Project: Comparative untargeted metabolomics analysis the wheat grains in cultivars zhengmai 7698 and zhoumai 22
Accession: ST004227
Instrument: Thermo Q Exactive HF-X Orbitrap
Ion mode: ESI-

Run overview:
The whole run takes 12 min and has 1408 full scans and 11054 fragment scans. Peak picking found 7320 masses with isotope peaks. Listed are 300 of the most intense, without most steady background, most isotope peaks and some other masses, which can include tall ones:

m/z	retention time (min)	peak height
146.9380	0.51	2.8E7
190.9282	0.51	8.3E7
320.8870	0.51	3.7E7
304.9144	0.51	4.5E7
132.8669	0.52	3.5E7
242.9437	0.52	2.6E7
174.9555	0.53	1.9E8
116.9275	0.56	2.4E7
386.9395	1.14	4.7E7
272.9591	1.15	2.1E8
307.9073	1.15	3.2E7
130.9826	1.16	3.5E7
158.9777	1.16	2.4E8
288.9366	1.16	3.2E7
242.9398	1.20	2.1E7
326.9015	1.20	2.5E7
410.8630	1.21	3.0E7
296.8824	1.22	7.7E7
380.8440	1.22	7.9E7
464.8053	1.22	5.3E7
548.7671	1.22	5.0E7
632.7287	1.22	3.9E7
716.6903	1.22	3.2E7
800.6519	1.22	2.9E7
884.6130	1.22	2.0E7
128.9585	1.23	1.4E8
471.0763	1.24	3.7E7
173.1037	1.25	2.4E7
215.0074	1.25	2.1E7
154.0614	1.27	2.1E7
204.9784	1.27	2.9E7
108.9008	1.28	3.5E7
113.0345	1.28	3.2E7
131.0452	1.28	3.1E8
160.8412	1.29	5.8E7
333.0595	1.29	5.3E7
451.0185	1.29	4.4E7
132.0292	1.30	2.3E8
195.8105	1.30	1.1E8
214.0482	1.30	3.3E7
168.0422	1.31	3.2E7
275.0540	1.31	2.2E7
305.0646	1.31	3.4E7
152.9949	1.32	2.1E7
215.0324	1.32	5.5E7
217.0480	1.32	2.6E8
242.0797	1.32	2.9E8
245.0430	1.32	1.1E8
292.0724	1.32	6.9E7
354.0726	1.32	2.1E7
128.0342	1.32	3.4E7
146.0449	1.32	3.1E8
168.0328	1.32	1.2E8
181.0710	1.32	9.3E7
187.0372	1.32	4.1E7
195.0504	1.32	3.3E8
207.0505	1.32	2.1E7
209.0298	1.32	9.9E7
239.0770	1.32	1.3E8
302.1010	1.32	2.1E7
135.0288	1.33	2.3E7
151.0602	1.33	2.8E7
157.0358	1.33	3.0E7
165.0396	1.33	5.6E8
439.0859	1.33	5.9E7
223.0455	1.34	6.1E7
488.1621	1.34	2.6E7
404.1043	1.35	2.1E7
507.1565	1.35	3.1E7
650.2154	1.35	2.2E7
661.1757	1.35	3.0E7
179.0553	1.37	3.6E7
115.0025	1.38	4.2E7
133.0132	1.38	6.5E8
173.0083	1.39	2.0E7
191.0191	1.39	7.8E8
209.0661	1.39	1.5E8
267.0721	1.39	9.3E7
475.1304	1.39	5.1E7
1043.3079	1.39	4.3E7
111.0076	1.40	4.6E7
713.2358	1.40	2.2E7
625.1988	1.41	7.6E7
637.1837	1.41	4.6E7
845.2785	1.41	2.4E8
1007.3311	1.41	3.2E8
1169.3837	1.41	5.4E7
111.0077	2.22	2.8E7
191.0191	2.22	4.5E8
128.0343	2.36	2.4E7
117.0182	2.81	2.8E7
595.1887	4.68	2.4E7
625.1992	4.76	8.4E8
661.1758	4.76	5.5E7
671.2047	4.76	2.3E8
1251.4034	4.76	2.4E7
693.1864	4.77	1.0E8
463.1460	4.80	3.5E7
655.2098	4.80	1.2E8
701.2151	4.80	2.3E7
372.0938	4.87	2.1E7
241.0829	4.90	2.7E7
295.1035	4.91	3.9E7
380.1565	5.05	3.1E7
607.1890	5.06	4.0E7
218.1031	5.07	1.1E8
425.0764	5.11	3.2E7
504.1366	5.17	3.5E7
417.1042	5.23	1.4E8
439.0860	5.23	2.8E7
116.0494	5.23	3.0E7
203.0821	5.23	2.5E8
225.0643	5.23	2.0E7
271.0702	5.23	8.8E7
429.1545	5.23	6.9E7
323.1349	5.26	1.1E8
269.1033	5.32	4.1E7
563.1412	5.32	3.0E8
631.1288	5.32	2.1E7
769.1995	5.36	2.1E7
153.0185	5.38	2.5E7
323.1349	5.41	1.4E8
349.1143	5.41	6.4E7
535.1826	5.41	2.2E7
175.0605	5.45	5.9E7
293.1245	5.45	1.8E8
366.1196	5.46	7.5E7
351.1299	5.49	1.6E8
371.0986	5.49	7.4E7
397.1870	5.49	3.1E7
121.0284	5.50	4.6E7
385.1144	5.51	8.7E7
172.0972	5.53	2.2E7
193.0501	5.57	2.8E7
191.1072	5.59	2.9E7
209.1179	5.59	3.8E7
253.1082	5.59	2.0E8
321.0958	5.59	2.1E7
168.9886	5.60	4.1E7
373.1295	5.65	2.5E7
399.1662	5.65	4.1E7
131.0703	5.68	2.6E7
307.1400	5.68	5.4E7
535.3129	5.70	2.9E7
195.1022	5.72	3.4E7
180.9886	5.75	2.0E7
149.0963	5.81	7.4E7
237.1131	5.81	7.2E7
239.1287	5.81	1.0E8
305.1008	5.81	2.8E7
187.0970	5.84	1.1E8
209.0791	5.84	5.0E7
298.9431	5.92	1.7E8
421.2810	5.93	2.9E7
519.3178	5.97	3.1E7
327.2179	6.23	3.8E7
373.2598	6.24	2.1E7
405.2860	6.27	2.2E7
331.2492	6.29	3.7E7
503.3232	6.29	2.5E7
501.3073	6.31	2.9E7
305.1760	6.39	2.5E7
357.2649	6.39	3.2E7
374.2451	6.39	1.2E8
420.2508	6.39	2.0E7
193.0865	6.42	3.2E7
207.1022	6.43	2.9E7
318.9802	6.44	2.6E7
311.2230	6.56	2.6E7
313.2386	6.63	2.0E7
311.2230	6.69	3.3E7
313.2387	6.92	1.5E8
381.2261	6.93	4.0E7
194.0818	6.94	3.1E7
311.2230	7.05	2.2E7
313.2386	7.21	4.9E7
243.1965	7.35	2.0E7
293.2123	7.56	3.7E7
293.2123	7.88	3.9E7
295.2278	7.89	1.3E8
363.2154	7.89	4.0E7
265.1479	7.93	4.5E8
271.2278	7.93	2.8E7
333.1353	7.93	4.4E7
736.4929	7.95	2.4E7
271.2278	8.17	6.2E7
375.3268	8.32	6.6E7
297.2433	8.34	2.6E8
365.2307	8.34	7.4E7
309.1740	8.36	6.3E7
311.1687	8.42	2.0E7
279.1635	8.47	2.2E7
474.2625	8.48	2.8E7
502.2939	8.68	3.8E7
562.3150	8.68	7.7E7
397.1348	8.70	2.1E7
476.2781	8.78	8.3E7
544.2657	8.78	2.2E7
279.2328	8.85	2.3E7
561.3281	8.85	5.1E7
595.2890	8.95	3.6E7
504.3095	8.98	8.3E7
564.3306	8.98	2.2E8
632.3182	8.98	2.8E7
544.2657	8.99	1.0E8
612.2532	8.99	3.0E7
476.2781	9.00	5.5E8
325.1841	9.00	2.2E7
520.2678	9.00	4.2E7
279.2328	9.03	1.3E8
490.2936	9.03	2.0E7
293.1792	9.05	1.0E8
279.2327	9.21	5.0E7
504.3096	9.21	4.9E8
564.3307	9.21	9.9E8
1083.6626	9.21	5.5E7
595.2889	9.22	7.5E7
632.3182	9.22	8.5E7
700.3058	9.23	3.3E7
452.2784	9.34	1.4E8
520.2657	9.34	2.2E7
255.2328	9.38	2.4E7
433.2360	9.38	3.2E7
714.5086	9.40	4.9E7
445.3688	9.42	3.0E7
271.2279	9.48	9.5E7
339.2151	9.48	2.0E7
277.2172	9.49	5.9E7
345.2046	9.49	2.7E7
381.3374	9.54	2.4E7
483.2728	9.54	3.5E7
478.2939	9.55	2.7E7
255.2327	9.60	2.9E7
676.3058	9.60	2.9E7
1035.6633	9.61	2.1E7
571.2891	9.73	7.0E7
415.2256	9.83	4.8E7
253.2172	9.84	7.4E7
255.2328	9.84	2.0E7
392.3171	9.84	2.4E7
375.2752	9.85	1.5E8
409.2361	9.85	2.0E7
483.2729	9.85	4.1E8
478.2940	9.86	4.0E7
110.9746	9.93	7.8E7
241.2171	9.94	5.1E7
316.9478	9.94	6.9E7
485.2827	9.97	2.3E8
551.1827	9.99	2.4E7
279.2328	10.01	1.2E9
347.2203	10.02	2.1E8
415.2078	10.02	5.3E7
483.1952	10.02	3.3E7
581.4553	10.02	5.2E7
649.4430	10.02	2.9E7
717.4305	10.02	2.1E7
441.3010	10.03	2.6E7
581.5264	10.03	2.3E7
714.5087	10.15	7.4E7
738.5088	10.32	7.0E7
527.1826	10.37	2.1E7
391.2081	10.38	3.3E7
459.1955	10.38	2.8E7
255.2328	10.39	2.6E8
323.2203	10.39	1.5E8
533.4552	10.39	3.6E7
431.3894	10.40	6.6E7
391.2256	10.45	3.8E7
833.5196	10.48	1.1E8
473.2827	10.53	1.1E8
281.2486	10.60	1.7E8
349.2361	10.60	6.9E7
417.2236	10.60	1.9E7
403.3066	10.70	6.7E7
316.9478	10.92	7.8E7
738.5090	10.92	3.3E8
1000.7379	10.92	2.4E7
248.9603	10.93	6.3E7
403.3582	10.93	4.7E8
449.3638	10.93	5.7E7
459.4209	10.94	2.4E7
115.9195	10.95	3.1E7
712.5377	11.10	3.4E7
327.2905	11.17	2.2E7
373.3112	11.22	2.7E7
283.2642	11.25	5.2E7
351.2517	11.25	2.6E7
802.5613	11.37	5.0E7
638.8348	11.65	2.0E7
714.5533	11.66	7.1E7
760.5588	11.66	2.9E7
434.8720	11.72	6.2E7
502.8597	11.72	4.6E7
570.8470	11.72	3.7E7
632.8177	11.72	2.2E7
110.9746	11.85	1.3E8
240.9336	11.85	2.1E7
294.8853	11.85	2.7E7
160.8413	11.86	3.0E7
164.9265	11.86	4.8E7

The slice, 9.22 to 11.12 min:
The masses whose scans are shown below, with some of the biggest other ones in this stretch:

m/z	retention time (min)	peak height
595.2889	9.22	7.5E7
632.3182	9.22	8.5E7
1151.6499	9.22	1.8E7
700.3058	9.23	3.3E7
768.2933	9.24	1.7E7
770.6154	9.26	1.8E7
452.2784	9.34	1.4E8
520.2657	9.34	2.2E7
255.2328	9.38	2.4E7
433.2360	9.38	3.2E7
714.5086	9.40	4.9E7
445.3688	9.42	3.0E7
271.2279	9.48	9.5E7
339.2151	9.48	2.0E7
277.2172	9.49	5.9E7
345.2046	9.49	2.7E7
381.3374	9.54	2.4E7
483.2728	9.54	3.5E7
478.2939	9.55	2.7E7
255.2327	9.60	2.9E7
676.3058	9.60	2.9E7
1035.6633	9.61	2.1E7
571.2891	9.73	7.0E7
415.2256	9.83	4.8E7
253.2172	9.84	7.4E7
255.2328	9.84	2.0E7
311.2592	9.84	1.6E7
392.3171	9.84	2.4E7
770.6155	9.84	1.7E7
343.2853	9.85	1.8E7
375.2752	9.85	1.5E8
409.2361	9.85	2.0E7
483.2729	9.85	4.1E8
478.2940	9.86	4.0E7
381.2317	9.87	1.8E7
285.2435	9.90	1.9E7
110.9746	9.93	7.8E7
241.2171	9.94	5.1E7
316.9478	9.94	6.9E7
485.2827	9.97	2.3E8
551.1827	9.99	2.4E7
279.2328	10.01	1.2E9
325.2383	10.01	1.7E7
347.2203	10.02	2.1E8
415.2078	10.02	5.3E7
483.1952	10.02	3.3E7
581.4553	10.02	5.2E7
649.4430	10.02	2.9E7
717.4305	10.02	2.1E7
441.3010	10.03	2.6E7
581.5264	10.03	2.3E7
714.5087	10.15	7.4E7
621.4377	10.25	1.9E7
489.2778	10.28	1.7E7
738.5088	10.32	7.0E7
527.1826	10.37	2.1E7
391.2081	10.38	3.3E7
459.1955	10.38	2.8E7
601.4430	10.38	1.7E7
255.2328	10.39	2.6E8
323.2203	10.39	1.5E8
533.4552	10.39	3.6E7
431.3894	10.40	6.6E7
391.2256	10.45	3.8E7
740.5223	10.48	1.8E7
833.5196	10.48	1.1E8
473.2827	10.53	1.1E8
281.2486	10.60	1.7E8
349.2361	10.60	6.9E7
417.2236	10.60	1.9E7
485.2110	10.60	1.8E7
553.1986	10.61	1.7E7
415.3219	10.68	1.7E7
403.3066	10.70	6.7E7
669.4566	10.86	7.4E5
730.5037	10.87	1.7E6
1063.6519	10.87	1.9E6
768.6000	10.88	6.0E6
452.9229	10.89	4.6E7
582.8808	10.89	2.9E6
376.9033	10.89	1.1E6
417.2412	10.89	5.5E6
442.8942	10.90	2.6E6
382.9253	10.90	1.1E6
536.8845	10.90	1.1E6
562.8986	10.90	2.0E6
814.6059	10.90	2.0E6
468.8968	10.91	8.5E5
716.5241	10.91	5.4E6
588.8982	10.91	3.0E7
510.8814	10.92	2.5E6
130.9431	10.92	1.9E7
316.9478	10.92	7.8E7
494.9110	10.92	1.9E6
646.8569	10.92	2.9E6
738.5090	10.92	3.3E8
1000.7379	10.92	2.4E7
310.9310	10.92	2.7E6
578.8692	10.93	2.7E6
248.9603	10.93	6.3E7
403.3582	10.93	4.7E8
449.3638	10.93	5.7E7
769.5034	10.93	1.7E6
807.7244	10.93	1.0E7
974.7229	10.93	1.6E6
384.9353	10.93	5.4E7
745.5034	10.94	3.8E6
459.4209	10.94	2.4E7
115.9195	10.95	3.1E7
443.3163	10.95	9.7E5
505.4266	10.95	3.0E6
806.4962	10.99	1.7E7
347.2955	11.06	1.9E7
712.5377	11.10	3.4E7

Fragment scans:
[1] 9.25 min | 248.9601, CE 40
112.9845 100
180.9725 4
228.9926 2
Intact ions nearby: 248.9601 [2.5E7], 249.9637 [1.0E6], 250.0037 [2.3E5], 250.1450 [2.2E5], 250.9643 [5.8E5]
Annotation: Reads as salt cluster ion (C4O4F6Na-).

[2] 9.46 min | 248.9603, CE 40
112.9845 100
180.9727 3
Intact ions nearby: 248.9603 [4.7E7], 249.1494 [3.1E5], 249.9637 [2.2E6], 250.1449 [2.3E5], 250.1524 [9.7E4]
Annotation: Best ion formula, uncertain: C10H2O6P-. Possibly formed in the source. Much of the strong signal is not assigned to this ion.

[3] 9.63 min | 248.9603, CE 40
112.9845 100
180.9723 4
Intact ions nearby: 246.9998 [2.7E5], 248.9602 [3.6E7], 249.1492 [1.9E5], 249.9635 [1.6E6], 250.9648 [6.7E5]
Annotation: Composition C10H2O6P-; not identified further. Possibly formed in the source. Much of the strong signal is not assigned to this ion.

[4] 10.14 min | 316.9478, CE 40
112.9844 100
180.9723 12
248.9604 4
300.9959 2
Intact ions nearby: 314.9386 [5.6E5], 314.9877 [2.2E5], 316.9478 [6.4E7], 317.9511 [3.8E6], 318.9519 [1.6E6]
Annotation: Reads as salt cluster ion (C5HO6F6Na2-).

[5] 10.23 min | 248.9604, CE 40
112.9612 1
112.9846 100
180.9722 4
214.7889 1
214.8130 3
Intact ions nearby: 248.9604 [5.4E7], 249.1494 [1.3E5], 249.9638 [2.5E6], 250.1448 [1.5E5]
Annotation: Likely inorganic or metal-containing ion.

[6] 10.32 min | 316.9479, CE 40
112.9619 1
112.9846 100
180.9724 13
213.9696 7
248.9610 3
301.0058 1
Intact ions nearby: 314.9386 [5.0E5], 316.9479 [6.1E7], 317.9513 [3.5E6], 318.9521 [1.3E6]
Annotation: Reads as salt cluster ion (C5HO6F6Na2-).

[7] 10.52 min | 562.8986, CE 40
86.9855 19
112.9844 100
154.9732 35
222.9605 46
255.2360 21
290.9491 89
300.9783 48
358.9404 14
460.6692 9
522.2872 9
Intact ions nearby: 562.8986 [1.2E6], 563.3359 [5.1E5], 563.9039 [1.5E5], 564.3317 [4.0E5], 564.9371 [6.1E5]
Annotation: Likely inorganic or metal-containing ion.

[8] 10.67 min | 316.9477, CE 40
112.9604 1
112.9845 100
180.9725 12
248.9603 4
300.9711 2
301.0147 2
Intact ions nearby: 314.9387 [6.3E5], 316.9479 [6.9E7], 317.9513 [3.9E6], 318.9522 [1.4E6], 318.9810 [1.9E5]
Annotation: Reads as salt cluster ion (C5HO6F6Na2-).

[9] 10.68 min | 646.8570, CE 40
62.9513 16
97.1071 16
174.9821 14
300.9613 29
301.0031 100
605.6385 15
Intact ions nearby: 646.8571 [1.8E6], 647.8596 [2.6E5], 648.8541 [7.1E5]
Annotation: Likely inorganic or metal-containing ion. A better scan would help confirm this.

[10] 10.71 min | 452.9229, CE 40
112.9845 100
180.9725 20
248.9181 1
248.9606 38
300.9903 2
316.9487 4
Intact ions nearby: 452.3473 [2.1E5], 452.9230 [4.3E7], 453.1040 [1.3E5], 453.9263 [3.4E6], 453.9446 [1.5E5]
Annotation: Likely inorganic or metal-containing ion.

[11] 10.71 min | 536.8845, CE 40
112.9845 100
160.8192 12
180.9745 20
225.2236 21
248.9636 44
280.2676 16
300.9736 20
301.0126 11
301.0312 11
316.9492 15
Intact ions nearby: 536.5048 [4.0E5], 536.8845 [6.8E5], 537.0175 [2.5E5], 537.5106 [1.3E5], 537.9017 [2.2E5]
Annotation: Likely inorganic or metal-containing ion. The spectrum may be mixed.

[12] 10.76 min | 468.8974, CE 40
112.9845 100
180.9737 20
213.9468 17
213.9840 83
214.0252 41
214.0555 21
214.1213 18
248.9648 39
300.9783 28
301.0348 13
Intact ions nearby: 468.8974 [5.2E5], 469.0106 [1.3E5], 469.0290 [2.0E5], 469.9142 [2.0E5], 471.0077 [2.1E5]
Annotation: Likely inorganic or metal-containing ion. A better scan would help confirm this.

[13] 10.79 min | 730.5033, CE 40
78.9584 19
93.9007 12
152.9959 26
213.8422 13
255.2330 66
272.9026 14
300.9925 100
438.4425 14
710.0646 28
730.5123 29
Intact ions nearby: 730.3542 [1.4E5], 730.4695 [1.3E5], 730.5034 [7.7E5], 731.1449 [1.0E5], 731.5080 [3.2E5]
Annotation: Best ion formula, uncertain: C39H73NO9P-. This ion alone may not settle the call.

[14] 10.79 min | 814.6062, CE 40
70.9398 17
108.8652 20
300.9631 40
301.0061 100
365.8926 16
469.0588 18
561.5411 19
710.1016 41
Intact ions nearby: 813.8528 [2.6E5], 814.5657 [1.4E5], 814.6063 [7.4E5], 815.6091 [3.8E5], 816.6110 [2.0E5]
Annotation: Best ion formula, uncertain: C45H84NO11-. This ion alone may not settle the call. Much of the strong signal is not assigned to this ion.

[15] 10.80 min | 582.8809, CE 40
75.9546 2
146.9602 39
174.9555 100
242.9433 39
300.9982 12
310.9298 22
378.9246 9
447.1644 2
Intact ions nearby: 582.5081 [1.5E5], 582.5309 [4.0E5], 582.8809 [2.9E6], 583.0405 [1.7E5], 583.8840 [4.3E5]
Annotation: Likely inorganic or metal-containing ion.

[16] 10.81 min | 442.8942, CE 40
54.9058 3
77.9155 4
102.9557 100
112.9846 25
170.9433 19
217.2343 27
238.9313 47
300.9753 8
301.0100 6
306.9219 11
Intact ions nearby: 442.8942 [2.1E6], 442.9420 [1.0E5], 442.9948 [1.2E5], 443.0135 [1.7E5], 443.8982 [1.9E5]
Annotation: Likely inorganic or metal-containing ion.

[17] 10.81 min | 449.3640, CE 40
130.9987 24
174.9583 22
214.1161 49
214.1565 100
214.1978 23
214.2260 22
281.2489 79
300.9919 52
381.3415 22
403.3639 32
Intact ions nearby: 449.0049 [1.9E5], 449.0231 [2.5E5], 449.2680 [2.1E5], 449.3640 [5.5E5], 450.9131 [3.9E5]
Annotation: Best ion formula, uncertain: C28H49O4-. The spectrum may be mixed.

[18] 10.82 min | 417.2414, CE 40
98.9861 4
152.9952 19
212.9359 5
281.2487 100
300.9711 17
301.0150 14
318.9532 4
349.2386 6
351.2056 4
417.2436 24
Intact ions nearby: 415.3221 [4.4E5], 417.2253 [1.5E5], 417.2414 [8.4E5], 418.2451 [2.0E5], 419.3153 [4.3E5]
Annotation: Likely formula C21H39O6P ([M-H]-, ion C21H38O6P-).

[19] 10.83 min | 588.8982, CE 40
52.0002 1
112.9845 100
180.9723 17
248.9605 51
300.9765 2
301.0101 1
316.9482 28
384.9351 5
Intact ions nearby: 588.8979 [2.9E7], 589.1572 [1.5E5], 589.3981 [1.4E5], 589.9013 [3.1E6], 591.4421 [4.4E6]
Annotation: Likely inorganic or metal-containing ion.

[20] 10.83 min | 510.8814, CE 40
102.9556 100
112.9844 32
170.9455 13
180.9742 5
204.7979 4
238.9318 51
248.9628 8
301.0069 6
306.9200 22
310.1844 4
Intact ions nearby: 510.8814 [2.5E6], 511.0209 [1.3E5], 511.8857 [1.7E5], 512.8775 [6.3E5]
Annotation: Likely inorganic or metal-containing ion.

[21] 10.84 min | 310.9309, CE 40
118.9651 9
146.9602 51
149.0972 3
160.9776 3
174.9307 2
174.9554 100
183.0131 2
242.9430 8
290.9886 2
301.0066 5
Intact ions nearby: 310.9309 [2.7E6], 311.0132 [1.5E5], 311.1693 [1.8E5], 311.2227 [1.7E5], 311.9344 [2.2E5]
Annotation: Likely inorganic or metal-containing ion.

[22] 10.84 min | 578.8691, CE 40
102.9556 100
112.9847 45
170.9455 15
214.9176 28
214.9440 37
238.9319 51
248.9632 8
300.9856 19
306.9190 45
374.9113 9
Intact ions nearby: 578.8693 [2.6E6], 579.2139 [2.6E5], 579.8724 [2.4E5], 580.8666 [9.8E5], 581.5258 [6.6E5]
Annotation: Likely inorganic or metal-containing ion.

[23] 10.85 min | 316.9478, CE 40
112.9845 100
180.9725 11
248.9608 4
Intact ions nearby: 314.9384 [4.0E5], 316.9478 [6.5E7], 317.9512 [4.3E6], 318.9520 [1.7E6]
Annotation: Reads as salt cluster ion (C5HO6F6Na2-).

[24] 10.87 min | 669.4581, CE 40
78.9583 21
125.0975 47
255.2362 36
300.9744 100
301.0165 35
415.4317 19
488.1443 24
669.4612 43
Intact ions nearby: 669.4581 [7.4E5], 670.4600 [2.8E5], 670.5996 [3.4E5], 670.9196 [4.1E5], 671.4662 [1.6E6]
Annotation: Best ion formula, uncertain: C37H65O10-. This ion alone may not settle the call. Much of the strong signal is not assigned to this ion.

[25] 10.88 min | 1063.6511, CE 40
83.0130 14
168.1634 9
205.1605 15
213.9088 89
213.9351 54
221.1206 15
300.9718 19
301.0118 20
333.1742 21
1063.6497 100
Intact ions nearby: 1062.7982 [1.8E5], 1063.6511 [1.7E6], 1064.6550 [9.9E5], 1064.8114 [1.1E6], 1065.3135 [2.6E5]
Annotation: Formula: undetermined. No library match.

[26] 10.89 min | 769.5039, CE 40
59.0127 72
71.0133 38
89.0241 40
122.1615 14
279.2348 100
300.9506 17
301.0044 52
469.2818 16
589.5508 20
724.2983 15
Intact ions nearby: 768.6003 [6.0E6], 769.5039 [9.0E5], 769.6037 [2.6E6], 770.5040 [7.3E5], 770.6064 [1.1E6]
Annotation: Best ion formula, uncertain: C42H74O10P-. A better scan would help confirm this. The spectrum may be mixed.

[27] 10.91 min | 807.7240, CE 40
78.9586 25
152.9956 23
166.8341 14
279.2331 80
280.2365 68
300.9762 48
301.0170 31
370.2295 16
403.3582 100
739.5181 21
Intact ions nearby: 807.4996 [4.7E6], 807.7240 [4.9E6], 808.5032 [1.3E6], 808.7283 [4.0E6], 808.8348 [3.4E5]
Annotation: Best ion formula, uncertain: C54H95O4-. This ion alone may not settle the call. Much of the strong signal is not assigned to this ion.

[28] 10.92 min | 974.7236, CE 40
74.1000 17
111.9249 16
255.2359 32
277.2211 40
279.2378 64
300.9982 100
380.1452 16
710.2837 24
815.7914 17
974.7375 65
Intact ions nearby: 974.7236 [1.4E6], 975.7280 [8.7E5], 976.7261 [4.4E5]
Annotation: Best ion formula, uncertain: C57H101NO9P-. A better scan would help confirm this. Much of the strong signal is not assigned to this ion.

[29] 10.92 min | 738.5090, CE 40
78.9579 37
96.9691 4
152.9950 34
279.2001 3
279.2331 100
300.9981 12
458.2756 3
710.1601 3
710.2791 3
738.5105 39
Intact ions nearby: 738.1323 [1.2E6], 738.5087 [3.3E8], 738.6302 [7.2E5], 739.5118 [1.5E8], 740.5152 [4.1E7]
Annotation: Composition C41H73NO8P-; not identified further.

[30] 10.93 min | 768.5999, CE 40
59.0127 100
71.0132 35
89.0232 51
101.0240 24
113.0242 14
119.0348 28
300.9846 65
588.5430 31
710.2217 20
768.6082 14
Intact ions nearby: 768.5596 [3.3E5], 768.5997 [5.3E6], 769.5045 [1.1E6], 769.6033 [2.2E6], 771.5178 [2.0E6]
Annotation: Likely the lipid HexCer 38:2;O3 (C44H83NO9, [M-H]-).
Peak assignments:
- m/z 59.0127 C2H3O2-
- m/z 71.0132 C3H3O2-
- m/z 89.0232 C3H5O3-
- m/z 101.0240 C4H5O3-
- m/z 113.0242 C5H5O3-
- m/z 119.0348 C4H7O4-
- m/z 588.5430 C39H72O3-•

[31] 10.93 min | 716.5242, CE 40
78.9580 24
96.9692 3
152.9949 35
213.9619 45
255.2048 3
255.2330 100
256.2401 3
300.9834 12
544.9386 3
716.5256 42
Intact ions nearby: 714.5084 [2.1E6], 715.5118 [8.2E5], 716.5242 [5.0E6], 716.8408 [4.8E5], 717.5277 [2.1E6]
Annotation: Composition C39H75NO8P-; not identified further.

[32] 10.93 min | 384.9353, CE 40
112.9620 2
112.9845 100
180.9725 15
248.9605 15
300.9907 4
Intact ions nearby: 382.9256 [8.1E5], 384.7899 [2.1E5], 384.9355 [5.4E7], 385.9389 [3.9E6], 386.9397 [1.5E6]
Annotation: Reads as salt cluster ion (C6O6F9Na2-).

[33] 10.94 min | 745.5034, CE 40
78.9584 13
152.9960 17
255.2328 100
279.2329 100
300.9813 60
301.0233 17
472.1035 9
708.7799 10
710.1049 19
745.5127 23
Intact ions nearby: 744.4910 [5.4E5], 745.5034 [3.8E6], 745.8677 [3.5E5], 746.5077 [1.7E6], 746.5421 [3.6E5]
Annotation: Lipid: PG 16:0_18:2 (C40H75O10P, [M-H]-).
Peak assignments:
- m/z 78.9584 O3P-

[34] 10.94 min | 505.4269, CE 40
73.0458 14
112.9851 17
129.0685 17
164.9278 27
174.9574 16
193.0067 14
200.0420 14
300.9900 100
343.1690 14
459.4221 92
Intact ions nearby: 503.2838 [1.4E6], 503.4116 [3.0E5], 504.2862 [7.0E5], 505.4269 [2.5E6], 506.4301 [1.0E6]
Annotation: Composition C32H57O4-; not identified further. This ion alone may not settle the call. Much of the strong signal is not assigned to this ion.

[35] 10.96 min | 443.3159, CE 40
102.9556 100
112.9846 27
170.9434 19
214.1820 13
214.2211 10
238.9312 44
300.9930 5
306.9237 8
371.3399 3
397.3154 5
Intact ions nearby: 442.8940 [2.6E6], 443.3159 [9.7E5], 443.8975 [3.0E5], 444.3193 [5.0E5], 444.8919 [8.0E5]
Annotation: Composition C28H43O4-; not identified further. This ion alone may not settle the call. Much of the strong signal is not assigned to this ion. The spectrum may be mixed.

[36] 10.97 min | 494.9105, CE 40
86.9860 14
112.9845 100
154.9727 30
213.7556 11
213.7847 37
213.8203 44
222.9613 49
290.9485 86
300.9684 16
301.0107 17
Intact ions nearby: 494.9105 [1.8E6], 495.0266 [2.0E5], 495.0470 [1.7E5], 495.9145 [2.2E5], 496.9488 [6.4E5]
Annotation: Likely inorganic or metal-containing ion.

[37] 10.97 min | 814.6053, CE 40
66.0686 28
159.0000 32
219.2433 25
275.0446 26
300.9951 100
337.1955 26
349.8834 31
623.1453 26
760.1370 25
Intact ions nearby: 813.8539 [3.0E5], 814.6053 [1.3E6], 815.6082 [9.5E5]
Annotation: Elutes with scan 30, and together they fit one molecule, C44H83NO9, as [M-H]- there and [M+HCOO]- here. The ion is then C45H84NO11-.

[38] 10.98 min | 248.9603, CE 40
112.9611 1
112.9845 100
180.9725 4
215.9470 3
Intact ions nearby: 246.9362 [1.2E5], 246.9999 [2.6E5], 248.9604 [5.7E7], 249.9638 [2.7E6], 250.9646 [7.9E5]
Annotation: Likely inorganic or metal-containing ion.

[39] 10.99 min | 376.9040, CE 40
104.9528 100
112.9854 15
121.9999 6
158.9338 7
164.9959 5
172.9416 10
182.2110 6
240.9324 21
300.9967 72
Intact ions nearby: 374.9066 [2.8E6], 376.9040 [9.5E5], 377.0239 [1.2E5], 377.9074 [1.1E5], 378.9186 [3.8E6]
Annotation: Likely inorganic or metal-containing ion.

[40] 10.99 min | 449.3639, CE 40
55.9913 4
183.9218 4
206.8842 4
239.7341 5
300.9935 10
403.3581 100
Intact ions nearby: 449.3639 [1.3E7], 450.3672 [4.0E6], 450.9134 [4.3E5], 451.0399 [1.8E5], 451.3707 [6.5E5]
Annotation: Best ion formula, uncertain: C28H49O4-. This ion alone may not settle the call.

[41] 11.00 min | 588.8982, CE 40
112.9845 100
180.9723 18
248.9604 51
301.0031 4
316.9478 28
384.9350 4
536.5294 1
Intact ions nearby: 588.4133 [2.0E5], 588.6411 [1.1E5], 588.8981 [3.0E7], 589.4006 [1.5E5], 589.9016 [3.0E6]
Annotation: Likely inorganic or metal-containing ion.

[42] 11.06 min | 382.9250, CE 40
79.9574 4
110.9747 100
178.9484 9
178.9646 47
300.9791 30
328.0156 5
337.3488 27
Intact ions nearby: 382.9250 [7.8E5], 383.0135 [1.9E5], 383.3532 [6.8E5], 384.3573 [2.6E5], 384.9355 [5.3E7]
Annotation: Likely inorganic or metal-containing ion. The spectrum may be mixed.

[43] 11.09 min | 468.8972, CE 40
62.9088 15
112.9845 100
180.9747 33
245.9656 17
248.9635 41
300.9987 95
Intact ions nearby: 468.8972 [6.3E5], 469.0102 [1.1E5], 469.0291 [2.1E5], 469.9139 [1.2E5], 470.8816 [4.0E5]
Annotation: Likely inorganic or metal-containing ion.

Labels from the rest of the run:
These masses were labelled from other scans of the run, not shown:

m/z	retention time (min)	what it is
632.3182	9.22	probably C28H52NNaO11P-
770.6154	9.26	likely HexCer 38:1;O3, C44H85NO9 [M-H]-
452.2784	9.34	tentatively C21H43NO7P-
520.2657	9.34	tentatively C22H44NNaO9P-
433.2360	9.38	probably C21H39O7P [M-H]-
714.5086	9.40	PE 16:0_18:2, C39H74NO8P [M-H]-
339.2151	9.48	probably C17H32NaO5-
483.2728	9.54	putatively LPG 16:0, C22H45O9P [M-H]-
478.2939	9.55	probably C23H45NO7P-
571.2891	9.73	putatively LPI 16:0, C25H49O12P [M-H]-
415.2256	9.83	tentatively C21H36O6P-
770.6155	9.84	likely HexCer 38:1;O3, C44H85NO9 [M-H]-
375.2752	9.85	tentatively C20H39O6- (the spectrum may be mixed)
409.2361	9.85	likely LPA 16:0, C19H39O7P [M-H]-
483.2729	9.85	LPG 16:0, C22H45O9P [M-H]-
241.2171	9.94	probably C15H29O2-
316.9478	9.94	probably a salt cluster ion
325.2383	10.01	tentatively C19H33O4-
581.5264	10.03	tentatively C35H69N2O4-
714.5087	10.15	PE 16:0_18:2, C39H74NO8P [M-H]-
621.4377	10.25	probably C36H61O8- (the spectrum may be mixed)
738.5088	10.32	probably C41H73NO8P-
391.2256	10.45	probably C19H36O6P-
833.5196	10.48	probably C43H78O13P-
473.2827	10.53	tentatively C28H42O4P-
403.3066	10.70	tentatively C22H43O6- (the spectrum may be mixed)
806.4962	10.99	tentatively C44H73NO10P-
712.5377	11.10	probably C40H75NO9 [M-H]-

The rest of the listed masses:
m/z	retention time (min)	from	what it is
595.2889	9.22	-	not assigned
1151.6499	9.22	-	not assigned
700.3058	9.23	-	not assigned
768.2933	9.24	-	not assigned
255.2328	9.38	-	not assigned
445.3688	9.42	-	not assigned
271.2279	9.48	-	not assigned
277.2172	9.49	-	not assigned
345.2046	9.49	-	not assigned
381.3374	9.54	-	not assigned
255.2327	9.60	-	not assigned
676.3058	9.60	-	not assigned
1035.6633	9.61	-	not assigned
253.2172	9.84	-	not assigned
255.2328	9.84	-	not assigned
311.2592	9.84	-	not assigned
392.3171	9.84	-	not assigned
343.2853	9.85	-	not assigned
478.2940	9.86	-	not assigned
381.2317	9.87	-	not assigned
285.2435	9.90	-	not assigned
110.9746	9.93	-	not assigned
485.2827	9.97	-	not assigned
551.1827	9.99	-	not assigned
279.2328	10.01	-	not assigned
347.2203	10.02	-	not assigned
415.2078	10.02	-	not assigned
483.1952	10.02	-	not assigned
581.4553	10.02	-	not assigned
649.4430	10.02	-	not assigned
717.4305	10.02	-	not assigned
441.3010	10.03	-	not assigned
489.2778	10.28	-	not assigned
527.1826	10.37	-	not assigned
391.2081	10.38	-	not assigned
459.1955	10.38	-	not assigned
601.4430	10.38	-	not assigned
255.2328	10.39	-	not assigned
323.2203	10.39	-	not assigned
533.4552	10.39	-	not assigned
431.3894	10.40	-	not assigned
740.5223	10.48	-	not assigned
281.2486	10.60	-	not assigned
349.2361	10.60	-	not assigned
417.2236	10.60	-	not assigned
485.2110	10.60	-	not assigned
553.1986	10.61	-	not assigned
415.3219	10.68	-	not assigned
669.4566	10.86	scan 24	tentatively C37H65O10- (the spectrum may be mixed)
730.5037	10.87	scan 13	tentatively C39H73NO9P-
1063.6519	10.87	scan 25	not assigned
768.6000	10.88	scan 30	likely HexCer 38:2;O3, C44H83NO9 [M-H]-
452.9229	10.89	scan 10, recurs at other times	probably an inorganic or metal-containing ion (perhaps background, or a peak's tail)
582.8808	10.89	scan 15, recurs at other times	probably an inorganic or metal-containing ion (perhaps background, or a peak's tail)
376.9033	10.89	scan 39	probably an inorganic or metal-containing ion
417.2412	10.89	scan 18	probably C21H39O6P [M-H]-
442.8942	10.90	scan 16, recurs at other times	probably an inorganic or metal-containing ion (perhaps background, or a peak's tail)
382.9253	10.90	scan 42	probably an inorganic or metal-containing ion
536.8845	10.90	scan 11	probably an inorganic or metal-containing ion
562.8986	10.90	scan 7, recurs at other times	probably an inorganic or metal-containing ion (perhaps background, or a peak's tail)
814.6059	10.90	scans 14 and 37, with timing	probably [M+HCOO]- of the molecule that gives 768.6000 (likely HexCer 38:2;O3)
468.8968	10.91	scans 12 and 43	probably an inorganic or metal-containing ion
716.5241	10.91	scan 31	probably C39H75NO8P-
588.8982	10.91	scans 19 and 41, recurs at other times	probably an inorganic or metal-containing ion (perhaps background, or a peak's tail)
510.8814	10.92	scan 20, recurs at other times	probably an inorganic or metal-containing ion (perhaps background, or a peak's tail)
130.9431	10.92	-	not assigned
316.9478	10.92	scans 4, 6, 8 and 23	probably a salt cluster ion
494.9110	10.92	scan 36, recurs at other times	probably an inorganic or metal-containing ion (perhaps background, or a peak's tail)
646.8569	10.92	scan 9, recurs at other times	probably an inorganic or metal-containing ion (perhaps background, or a peak's tail)
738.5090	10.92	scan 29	probably C41H73NO8P-
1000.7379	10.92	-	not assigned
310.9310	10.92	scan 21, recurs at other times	probably an inorganic or metal-containing ion (perhaps background, or a peak's tail)
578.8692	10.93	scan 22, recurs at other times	probably an inorganic or metal-containing ion (perhaps background, or a peak's tail)
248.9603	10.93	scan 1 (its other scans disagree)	probably a salt cluster ion
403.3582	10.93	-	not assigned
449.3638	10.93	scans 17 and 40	tentatively C28H49O4- (the spectrum may be mixed)
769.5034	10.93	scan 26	tentatively C42H74O10P- (the spectrum may be mixed)
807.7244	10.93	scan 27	tentatively C54H95O4- (the spectrum may be mixed)
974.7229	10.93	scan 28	tentatively C57H101NO9P- (the spectrum may be mixed)
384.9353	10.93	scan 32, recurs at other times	probably a salt cluster ion (perhaps background, or a peak's tail)
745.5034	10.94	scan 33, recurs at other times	PG 16:0_18:2 or its isomer BMP, C40H75O10P [M-H]- (perhaps background, or a peak's tail)
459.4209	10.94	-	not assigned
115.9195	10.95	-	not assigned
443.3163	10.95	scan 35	probably C28H43O4- (the spectrum may be mixed)
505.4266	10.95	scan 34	probably C32H57O4- (the spectrum may be mixed)
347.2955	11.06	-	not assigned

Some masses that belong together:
- At 10.88 min, 2 masses probably come from one molecule, likely HexCer 38:2;O3 (C44H83NO9): 768.6000 [M-H]- and 814.6059 [M+HCOO]-.